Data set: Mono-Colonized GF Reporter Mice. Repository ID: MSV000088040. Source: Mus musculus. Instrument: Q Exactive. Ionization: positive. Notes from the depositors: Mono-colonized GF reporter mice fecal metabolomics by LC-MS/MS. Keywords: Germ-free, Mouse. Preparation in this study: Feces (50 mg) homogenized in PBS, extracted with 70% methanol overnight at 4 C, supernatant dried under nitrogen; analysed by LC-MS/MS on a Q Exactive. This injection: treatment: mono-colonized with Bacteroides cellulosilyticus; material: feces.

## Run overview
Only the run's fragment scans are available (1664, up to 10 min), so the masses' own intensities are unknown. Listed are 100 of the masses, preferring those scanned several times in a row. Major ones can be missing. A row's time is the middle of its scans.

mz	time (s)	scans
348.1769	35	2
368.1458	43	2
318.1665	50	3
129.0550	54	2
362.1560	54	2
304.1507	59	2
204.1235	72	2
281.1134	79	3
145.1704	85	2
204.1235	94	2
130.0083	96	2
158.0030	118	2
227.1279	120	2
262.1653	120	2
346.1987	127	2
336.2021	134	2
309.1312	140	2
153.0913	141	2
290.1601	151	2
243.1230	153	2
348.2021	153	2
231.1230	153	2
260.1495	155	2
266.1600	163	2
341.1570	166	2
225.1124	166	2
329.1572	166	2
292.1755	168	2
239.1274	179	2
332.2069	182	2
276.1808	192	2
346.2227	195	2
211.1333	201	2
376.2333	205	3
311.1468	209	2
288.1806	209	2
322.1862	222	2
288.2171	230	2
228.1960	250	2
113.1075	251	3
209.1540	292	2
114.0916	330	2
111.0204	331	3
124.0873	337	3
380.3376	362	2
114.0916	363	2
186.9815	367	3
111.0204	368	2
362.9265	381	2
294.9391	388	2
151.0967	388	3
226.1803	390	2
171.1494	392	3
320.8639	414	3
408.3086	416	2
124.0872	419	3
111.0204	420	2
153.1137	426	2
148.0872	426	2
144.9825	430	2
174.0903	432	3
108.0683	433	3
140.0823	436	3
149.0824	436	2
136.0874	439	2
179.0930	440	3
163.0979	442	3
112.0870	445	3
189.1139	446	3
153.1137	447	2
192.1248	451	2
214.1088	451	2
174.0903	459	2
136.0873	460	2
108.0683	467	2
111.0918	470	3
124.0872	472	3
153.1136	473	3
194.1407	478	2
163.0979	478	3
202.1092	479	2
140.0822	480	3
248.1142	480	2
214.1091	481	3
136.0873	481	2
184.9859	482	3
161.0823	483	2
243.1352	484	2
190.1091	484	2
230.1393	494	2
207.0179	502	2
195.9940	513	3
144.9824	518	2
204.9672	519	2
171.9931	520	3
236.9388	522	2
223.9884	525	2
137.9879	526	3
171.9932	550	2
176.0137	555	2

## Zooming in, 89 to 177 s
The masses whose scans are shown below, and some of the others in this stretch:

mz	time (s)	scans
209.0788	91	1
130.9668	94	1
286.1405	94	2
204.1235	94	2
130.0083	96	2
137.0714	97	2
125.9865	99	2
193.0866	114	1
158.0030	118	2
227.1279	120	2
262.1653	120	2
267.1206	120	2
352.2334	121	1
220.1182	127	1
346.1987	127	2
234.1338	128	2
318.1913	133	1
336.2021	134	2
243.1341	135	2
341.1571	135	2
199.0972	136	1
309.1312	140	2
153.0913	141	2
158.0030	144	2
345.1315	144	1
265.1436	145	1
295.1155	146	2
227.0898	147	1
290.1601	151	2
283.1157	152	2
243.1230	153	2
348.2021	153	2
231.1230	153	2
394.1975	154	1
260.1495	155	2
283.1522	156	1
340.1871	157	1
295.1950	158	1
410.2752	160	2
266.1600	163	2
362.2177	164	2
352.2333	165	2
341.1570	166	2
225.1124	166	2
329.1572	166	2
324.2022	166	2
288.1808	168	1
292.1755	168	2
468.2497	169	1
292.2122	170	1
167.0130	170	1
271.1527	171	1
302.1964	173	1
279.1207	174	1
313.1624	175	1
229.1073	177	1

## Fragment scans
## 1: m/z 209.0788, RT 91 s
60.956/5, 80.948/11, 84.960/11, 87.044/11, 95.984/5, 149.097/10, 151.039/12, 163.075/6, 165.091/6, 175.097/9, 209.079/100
Composition C9H14NaO4+; not identified further. This ion alone may not settle the call.

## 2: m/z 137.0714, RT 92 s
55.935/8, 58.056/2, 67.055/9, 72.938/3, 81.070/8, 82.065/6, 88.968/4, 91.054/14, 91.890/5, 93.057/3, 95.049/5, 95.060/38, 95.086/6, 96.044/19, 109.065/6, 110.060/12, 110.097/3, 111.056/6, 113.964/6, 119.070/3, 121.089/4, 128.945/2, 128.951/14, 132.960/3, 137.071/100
Ion formula probably C7H9N2O+. Estimated probability 0.83.
Annotated peaks:
- 137.071 C7H9N2O+ (precursor)
- 111.056 C5H7N2O+ (loss of C2H2)
- 110.060 C6H8NO+ (loss of HCN)
- 96.044 C5H6NO+ (loss of C2H3N)
- 95.060 C5H7N2+ (loss of C2H2O)
- 95.049 C6H7O+ (loss of CH2N2)
- 82.065 C5H8N+ (loss of C2HNO)
- 81.070 C6H9+ (loss of CN2O)
- 67.055 C5H7+ (loss of C2H2N2O)

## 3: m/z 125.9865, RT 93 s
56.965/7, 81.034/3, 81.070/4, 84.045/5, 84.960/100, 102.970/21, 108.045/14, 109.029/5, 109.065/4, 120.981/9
Probably not a sample metabolite as such: calcium adduct ion, CaC3H4NO2+. Estimated probability 0.65.

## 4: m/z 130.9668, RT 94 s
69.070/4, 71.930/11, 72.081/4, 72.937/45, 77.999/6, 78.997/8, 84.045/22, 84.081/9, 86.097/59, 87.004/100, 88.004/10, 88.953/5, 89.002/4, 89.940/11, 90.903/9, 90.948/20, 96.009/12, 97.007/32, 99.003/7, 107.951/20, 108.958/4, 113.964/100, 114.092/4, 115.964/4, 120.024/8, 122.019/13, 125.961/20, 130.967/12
Probably not a sample metabolite as such: iron adduct ion, FeC2H5NO2+. A better scan would help confirm this. Estimated probability 0.95.

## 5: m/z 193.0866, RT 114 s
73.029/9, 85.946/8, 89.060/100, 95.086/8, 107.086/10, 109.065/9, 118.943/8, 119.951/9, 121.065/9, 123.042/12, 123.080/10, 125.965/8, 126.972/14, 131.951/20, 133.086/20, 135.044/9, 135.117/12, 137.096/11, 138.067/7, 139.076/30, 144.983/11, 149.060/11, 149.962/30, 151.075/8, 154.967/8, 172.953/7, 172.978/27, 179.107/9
Likely formula C11H12O3 ([M+H]+, ion C11H13O3+). Estimated probability 0.84.
Annotated peaks:
- 151.075 C9H11O2+ (loss of C2H2O)
- 149.060 C9H9O2+ (loss of C2H4O)
- 139.076 C8H11O2+ (loss of C3H2O)
- 137.096 C9H13O+ (loss of C2O2)
- 135.044 C8H7O2+ (loss of C3H6O)
- 123.080 C8H11O+ (loss of C3H2O2)
- 121.065 C8H9O+ (loss of C3H4O2)
- 109.065 C7H9O+ (loss of C4H4O2)
- 107.086 C8H11+ (loss of C3H2O3)
- 95.086 C7H11+ (loss of C4H2O3)
- 73.029 C3H5O2+
Possible structures for C11H12O3 [M+H]+ (probability):
- Helional, CC(C=O)Cc1ccc2c(c1)OCO2 (0.07)
- [(Z)-2-phenylmethoxyethenyl] acetate, CC(=O)OC=COCc1ccccc1 (0.04)
- benzyl (E)-3-methoxyprop-2-enoate, COC=CC(=O)OCc1ccccc1 (0.04)
- none of these (0.85)

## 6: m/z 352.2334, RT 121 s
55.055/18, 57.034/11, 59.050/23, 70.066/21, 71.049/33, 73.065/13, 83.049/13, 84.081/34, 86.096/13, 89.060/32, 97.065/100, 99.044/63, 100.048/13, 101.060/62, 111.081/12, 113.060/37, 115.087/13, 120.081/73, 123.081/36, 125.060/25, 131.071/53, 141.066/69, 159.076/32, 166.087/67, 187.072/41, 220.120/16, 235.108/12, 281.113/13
Composition C16H34NO7+; not identified further. A better scan would help confirm this. Estimated probability 0.94.
Annotated peaks:
- 166.087 C9H12NO2+
- 131.071 C6H11O3+
- 125.060 C7H9O2+
- 123.081 C8H11O+
- 113.060 C6H9O2+
- 111.081 C7H11O+
- 101.060 C5H9O2+
- 99.044 C5H7O2+
- 97.065 C6H9O+
- 89.060 C4H9O2+
- 83.049 C5H7O+
- 73.065 C4H9O+
- 71.049 C4H7O+
- 59.050 C3H7O+
- 57.034 C3H5O+
- 55.055 C4H7+

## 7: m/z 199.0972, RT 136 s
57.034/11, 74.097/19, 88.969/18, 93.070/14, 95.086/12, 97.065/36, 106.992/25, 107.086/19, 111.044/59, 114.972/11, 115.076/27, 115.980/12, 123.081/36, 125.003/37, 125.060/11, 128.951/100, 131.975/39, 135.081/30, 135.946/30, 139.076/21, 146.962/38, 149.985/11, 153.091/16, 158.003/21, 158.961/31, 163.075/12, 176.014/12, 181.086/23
Composition C10H15O4+; not identified further. A better scan would help confirm this. Much of the strong signal is not assigned to this ion.

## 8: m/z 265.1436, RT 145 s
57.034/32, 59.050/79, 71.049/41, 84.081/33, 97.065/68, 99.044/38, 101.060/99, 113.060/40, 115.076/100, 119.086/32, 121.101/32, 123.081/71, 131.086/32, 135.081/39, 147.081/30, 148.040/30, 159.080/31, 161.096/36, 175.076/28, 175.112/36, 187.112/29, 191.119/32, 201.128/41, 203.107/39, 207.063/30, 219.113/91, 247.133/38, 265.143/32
Neutral losses: H2O to 247.133, CH2O2 + H2O to 201.128, C6H10O4 to 119.086. Low-mass fragments fit 135.081 C9H11O+, 131.086 C10H11+, 123.081 C8H11O+, 121.101 C9H13+, 119.086 C9H11+, 115.076 C6H11O2+, 113.060 C6H9O2+, 101.060 C5H9O2+, 99.044 C5H7O2+, 97.065 C6H9O+, 84.081 C5H10N+, 71.049 C4H7O+, 59.050 C3H7O+, 57.034 C3H5O+. Often a marker: 84.081 (lysine or pipecolate immonium); isomers are possible.

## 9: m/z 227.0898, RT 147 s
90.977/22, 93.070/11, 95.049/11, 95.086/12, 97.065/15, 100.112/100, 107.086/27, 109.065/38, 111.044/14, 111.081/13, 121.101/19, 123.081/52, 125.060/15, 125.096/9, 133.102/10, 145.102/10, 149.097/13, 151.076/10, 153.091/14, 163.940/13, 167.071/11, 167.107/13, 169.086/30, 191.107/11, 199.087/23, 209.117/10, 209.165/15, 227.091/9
Ion formula probably C9H16NaO5+. This ion alone may not settle the call. Estimated probability 0.62.
Annotated peaks:
- 227.091 C9H16NaO5+ (precursor)
- 169.086 C9H13O3+
- 167.071 C9H11O3+
- 153.091 C9H13O2+
- 151.076 C9H11O2+
- 125.096 C8H13O+
- 125.060 C7H9O2+
- 123.081 C8H11O+
- 111.081 C7H11O+
- 111.044 C6H7O2+
- 109.065 C7H9O+
- 107.086 C8H11+
- 97.065 C6H9O+
- 95.086 C7H11+
- 95.049 C6H7O+
- 93.070 C7H9+

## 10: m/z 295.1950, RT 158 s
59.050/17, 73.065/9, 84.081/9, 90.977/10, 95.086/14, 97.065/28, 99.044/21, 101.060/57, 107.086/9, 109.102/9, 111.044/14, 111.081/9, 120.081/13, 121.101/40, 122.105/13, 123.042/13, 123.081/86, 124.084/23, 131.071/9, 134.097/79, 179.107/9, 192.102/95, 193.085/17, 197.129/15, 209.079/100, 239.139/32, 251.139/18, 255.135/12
Ion formula probably C13H28NO6+. What was isolated is the M+1 isotope of that ion. Estimated probability 0.56.

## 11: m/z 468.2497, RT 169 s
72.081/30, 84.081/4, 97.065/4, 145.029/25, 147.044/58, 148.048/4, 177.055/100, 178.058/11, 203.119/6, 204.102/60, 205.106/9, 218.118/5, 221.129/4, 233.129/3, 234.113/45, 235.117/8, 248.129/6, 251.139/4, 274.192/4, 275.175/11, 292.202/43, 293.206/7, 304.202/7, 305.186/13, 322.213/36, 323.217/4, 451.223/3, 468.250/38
Tentatively COc1cc(C=CC(=O)NCCCCNCCCNC(=O)C=Cc2ccc(O)cc2)ccc1O or a related isomer (C26H33N3O5, [M+H]+). Estimated probability 0.52.
Annotated peaks:
- 468.250 C26H34N3O5+ (precursor)
- 322.213 C17H28N3O3+
- 305.186 C17H25N2O3+
- 304.202 C17H26N3O2+
- 292.202 C16H26N3O2+
- 275.175 C16H23N2O2+
- 274.192 C16H24N3O+
- 251.139 C13H19N2O3+
- 248.129 C14H18NO3+
- 234.113 C13H16NO3+
- 221.129 C12H17N2O2+
- 218.118 C13H16NO2+
- 204.102 C12H14NO2+
- 203.119 C12H15N2O+
- 177.055 C10H9O3+
- 147.044 C9H7O2+
- 145.029 C9H5O2+
- 84.081 C5H10N+
- 72.081 C4H10N+
Possible structures for C26H33N3O5 [M+H]+ (probability):
- COc1cc(C=CC(=O)NCCCCNCCCNC(=O)C=Cc2ccc(O)cc2)ccc1O (0.04)
- COc1cc(C=CC(=O)NCCCN(CCCCN)C(=O)C=Cc2ccc(O)cc2)ccc1O (0.04)
- COc1cc(C=CC(=O)NCCCNCCCCNC(=O)C=Cc2ccc(O)cc2)ccc1O (0.03)
- COc1cc(C=CC(=O)N(CCCCN)CCCNC(=O)C=Cc2ccc(O)cc2)ccc1O (0.03)
- none of these (0.86)

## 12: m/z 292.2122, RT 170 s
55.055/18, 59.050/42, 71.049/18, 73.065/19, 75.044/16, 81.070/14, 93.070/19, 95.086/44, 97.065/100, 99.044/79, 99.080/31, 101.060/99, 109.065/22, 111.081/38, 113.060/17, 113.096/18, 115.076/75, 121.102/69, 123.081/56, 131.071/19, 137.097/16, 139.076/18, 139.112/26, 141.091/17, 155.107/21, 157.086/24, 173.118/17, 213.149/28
Likely formula C14H26O5 ([M+NH4]+, ion C14H30NO5+). Estimated probability 0.78.
Annotated peaks:
- 213.149 C12H21O3+
- 173.118 C9H17O3+
- 157.086 C8H13O3+
- 155.107 C9H15O2+
- 141.091 C8H13O2+
- 139.112 C9H15O+
- 139.076 C8H11O2+
- 137.097 C9H13O+
- 131.071 C6H11O3+
- 123.081 C8H11O+
- 121.102 C9H13+
- 115.076 C6H11O2+
- 113.096 C7H13O+
- 113.060 C6H9O2+
- 111.081 C7H11O+
- 109.065 C7H9O+
- 101.060 C5H9O2+
- 99.080 C6H11O+
- 99.044 C5H7O2+
- 97.065 C6H9O+
- 95.086 C7H11+
- 93.070 C7H9+
- 81.070 C6H9+
- 75.044 C3H7O2+
- 73.065 C4H9O+
- 71.049 C4H7O+
- 59.050 C3H7O+
- 55.055 C4H7+

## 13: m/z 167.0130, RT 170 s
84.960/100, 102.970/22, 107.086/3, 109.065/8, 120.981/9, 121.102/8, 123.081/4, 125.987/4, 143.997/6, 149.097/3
Reads as inorganic or metal-containing ion. Estimated probability 0.80.

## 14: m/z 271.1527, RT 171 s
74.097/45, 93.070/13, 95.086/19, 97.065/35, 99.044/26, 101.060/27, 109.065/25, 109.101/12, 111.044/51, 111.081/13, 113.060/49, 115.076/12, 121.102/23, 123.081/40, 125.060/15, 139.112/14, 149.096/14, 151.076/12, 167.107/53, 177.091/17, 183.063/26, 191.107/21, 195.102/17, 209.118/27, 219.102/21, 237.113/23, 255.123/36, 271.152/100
Low-mass fragments fit 149.096 C10H13O+, 139.112 C9H15O+, 125.060 C7H9O2+, 123.081 C8H11O+, 121.102 C9H13+, 115.076 C6H11O2+, 113.060 C6H9O2+, 111.081 C7H11O+, 111.044 C6H7O2+, 109.101 C8H13+, 109.065 C7H9O+, 101.060 C5H9O2+, 99.044 C5H7O2+, 97.065 C6H9O+, 95.086 C7H11+, 93.070 C7H9+, 74.097 C4H12N+.

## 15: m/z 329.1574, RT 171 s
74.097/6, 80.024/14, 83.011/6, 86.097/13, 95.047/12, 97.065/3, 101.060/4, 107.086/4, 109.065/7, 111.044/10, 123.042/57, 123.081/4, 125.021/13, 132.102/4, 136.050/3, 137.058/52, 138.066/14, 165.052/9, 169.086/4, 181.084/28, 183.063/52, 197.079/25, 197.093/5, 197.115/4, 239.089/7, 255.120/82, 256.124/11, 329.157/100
Low-mass fragments fit 111.044 C6H7O2+, 109.065 C7H9O+, 86.097 C5H12N+, 74.097 C4H12N+. Often a marker: 86.097 (leucine or isoleucine immonium); isomers are possible.

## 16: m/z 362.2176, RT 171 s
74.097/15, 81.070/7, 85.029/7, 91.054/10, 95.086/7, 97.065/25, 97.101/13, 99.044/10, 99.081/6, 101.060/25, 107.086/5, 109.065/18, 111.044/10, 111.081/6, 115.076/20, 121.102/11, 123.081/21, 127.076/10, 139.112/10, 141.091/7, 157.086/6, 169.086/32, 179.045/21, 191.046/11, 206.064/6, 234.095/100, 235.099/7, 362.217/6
Likely formula C17H28O7 ([M+NH4]+, ion C17H32NO7+). A better scan would help confirm this. Estimated probability 0.85.
Annotated peaks:
- 362.217 C17H32NO7+ (precursor)
- 169.086 C9H13O3+
- 157.086 C8H13O3+
- 141.091 C8H13O2+
- 139.112 C9H15O+
- 127.076 C7H11O2+
- 123.081 C8H11O+
- 121.102 C9H13+
- 115.076 C6H11O2+
- 111.081 C7H11O+
- 111.044 C6H7O2+
- 109.065 C7H9O+
- 107.086 C8H11+
- 101.060 C5H9O2+
- 99.081 C6H11O+
- 99.044 C5H7O2+
- 97.101 C7H13+
- 97.065 C6H9O+
- 95.086 C7H11+
- 91.054 C7H7+
- 85.029 C4H5O2+
- 81.070 C6H9+
Possible structures for C17H28O7 [M+NH4]+ (probability):
- COC1OC(CCC2OCC3OC(C)(C)OC23)C2OC(C)(C)OC12 (0.06)
- Monic acid A, CC(=CC(=O)O)CC1OCC(CC2OC2C(C)C(C)O)C(O)C1O (0.04)
- none of these (0.90)

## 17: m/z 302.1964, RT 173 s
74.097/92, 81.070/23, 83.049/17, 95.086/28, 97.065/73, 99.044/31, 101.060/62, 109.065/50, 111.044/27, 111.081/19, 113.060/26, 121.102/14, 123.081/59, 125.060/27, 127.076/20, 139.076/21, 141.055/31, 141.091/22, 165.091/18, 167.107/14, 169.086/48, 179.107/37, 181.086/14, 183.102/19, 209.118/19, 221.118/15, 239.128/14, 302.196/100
Composition C15H28NO5+; not identified further. A better scan would help confirm this. Estimated probability 0.95.
Annotated peaks:
- 302.196 C15H28NO5+ (precursor)
- 239.128 C13H19O4+
- 221.118 C13H17O3+
- 209.118 C12H17O3+
- 183.102 C10H15O3+
- 169.086 C9H13O3+
- 167.107 C10H15O2+
- 165.091 C10H13O2+
- 141.091 C8H13O2+
- 141.055 C7H9O3+
- 139.076 C8H11O2+
- 127.076 C7H11O2+
- 125.060 C7H9O2+
- 123.081 C8H11O+
- 121.102 C9H13+
- 113.060 C6H9O2+
- 111.081 C7H11O+
- 111.044 C6H7O2+
- 109.065 C7H9O+
- 101.060 C5H9O2+
- 99.044 C5H7O2+
- 97.065 C6H9O+
- 95.086 C7H11+
- 83.049 C5H7O+
- 81.070 C6H9+

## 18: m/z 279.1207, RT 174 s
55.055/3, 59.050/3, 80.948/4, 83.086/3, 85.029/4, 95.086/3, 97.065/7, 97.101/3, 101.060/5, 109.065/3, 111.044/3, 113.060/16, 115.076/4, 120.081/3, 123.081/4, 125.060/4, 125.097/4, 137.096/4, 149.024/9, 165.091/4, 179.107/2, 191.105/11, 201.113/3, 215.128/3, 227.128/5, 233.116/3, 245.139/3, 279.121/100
Neutral losses: CH2O2 to 233.116. Low-mass fragments fit 137.096 C9H13O+, 125.097 C8H13O+, 125.060 C7H9O2+, 123.081 C8H11O+, 120.081 C8H10N+, 115.076 C6H11O2+, 113.060 C6H9O2+, 111.044 C6H7O2+, 101.060 C5H9O2+, 97.101 C7H13+, 95.086 C7H11+, 85.029 C4H5O2+, 83.086 C6H11+, 59.050 C3H7O+, 55.055 C4H7+. Often a marker: 120.081 (phenylalanine immonium); isomers are possible.

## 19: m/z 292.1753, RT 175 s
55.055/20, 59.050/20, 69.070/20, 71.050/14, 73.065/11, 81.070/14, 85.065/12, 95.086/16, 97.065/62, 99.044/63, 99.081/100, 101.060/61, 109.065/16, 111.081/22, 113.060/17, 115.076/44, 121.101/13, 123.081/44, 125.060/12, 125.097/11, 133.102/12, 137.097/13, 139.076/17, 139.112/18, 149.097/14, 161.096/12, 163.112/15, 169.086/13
Likely formula C13H22O6 ([M+NH4]+, ion C13H26NO6+). Estimated probability 0.80.
Annotated peaks:
- 163.112 C11H15O+
- 161.096 C11H13O+
- 149.097 C10H13O+
- 139.112 C9H15O+
- 139.076 C8H11O2+
- 137.097 C9H13O+
- 133.102 C10H13+
- 125.097 C8H13O+
- 125.060 C7H9O2+
- 123.081 C8H11O+
- 121.101 C9H13+
- 115.076 C6H11O2+
- 113.060 C6H9O2+
- 111.081 C7H11O+
- 109.065 C7H9O+
- 101.060 C5H9O2+
- 99.081 C6H11O+
- 99.044 C5H7O2+
- 97.065 C6H9O+
- 95.086 C7H11+
- 85.065 C5H9O+
- 81.070 C6H9+
- 73.065 C4H9O+
- 71.050 C4H7O+
- 69.070 C5H9+
- 59.050 C3H7O+
- 55.055 C4H7+

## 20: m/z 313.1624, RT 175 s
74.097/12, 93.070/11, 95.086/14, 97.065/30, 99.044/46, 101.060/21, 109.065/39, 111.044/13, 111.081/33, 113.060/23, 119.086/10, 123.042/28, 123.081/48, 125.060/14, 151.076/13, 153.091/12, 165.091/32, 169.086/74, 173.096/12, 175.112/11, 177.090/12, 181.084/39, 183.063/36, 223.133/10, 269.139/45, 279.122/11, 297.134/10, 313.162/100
Likely formula C14H26O6 ([M+Na]+, ion C14H26NaO6+). A better scan would help confirm this. Estimated probability 0.82.
Annotated peaks:
- 313.162 C14H26NaO6+ (precursor)
- 223.133 C13H19O3+
- 183.063 C7H12NaO4+
- 181.084 C8H14NaO3+
- 175.112 C12H15O+
- 173.096 C12H13O+
- 169.086 C9H13O3+
- 165.091 C10H13O2+
- 153.091 C9H13O2+
- 151.076 C9H11O2+
- 125.060 C7H9O2+
- 123.081 C8H11O+
- 123.042 C5H8NaO2+
- 119.086 C9H11+
- 113.060 C6H9O2+
- 111.081 C7H11O+
- 111.044 C6H7O2+
- 109.065 C7H9O+
- 101.060 C5H9O2+
- 99.044 C5H7O2+
- 97.065 C6H9O+
- 95.086 C7H11+
- 93.070 C7H9+

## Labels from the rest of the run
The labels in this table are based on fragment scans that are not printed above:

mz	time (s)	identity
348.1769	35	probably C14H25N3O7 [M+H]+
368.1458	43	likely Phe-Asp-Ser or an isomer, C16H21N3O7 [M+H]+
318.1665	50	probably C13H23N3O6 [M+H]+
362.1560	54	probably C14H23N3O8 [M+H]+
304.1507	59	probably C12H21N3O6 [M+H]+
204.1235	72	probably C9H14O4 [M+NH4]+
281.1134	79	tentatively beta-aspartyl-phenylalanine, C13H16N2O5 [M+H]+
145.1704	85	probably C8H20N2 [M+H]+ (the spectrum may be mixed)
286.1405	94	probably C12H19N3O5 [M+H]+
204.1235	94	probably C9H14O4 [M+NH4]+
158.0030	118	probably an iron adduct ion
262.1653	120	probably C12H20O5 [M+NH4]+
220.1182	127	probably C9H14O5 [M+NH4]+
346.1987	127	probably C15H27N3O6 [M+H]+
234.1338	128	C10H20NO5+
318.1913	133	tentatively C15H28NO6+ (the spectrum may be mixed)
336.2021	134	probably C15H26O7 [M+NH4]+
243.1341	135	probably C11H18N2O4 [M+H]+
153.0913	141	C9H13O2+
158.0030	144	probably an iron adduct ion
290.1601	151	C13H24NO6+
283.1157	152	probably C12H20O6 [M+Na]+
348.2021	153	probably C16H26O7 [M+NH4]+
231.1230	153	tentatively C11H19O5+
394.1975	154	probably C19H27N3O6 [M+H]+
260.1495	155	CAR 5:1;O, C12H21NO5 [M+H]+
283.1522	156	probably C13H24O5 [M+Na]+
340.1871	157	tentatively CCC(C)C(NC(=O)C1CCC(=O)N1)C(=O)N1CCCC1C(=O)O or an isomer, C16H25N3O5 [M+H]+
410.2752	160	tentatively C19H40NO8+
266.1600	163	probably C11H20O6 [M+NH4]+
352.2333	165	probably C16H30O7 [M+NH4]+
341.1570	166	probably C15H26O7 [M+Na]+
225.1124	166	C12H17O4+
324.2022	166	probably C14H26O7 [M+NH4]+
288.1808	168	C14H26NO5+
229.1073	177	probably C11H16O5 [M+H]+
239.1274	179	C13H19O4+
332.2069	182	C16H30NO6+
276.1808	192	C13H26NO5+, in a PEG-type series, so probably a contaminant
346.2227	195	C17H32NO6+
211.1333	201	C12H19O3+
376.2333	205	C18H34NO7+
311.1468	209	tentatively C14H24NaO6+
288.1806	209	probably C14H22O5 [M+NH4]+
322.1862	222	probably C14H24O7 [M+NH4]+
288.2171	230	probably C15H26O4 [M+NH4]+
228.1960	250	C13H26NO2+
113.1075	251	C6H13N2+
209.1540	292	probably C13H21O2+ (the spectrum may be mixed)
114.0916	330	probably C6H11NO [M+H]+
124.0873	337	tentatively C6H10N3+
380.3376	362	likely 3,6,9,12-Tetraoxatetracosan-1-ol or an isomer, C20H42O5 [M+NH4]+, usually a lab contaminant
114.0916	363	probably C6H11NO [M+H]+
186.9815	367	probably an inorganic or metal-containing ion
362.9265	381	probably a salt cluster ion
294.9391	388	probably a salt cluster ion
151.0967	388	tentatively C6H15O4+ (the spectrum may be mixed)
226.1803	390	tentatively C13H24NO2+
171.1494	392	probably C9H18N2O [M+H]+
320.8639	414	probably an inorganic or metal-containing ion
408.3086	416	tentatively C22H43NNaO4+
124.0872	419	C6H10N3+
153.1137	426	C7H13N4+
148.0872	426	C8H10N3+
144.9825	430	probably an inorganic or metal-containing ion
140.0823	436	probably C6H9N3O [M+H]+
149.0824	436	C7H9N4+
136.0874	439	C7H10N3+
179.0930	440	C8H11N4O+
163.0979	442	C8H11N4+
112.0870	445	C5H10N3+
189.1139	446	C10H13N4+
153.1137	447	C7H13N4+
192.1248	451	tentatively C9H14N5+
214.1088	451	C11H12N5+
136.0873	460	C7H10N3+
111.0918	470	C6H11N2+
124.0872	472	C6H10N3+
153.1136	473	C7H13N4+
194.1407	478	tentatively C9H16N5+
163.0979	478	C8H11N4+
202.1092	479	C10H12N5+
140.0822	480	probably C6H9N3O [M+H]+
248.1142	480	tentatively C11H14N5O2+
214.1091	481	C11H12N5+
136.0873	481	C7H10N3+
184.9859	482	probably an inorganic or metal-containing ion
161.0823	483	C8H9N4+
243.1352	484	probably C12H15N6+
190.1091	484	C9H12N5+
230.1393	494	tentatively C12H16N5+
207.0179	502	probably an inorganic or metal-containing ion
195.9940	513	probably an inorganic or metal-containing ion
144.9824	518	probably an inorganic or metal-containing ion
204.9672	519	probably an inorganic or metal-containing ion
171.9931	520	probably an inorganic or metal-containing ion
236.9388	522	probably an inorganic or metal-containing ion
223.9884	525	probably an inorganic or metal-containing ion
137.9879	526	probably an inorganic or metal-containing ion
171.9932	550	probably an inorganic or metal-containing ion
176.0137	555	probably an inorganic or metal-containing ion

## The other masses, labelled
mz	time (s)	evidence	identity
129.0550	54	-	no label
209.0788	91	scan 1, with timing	probably [M+Na]+ of the molecule that gives 204.1235 (C9H14O4)
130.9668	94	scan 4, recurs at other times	probably an iron adduct ion (perhaps background, or a peak's tail)
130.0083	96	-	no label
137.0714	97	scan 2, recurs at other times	tentatively C7H9N2O+ (perhaps background, or a peak's tail)
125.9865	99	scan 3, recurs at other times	probably a calcium adduct ion (perhaps background, or a peak's tail)
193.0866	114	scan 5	probably C11H12O3 [M+H]+
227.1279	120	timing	probably [M+H-H2O]+ of the molecule that gives 262.1653 (C12H20O5)
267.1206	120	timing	probably [M+Na]+ of the molecule that gives 262.1653 (C12H20O5)
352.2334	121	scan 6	probably C16H34NO7+
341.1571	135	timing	probably [M+Na]+ of the molecule that gives 336.2021 (C15H26O7)
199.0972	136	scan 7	probably C10H15O4+ (the spectrum may be mixed)
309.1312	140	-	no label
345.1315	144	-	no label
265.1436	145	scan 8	no label
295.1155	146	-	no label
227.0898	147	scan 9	tentatively C9H16NaO5+
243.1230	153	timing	probably [M+H-NH3]+ of the molecule that gives 260.1495 (CAR 5:1;O)
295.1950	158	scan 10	perhaps an isotope peak of C13H28NO6+
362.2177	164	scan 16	probably C17H28O7 [M+NH4]+
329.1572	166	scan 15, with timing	probably [M+Na]+ of the molecule that gives 324.2022 (C14H26O7)
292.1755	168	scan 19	probably C13H22O6 [M+NH4]+
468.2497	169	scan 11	tentatively COc1cc(C=CC(=O)NCCCCNCCCNC(=O)C=Cc2ccc(O)cc2)ccc1O or an isomer, C26H33N3O5 [M+H]+
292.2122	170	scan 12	probably C14H26O5 [M+NH4]+
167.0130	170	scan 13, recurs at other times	probably an inorganic or metal-containing ion (perhaps background, or a peak's tail)
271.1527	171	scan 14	no label
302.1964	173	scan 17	probably C15H28NO5+
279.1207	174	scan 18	no label
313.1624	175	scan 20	probably C14H26O6 [M+Na]+
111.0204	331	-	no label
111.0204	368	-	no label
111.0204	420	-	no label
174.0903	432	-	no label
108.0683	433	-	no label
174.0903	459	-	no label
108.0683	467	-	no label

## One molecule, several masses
- At 94 s, 2 masses probably come from one molecule, C9H14O4: 204.1235 [M+NH4]+ and 209.0788 [M+Na]+.
- At 120 s, 3 masses probably come from one molecule, C12H20O5: 262.1653 [M+NH4]+, 267.1206 [M+Na]+ and 227.1279 [M+H-H2O]+.
- At 134 s, 2 masses probably come from one molecule, C15H26O7: 336.2021 [M+NH4]+ and 341.1571 [M+Na]+.
- At 155 s, 2 masses probably come from one molecule, CAR 5:1;O (C12H21NO5): 260.1495 [M+H]+ and 243.1230 [M+H-NH3]+.
- At 166 s, 2 masses probably come from one molecule, C14H26O7: 324.2022 [M+NH4]+ and 329.1572 [M+Na]+.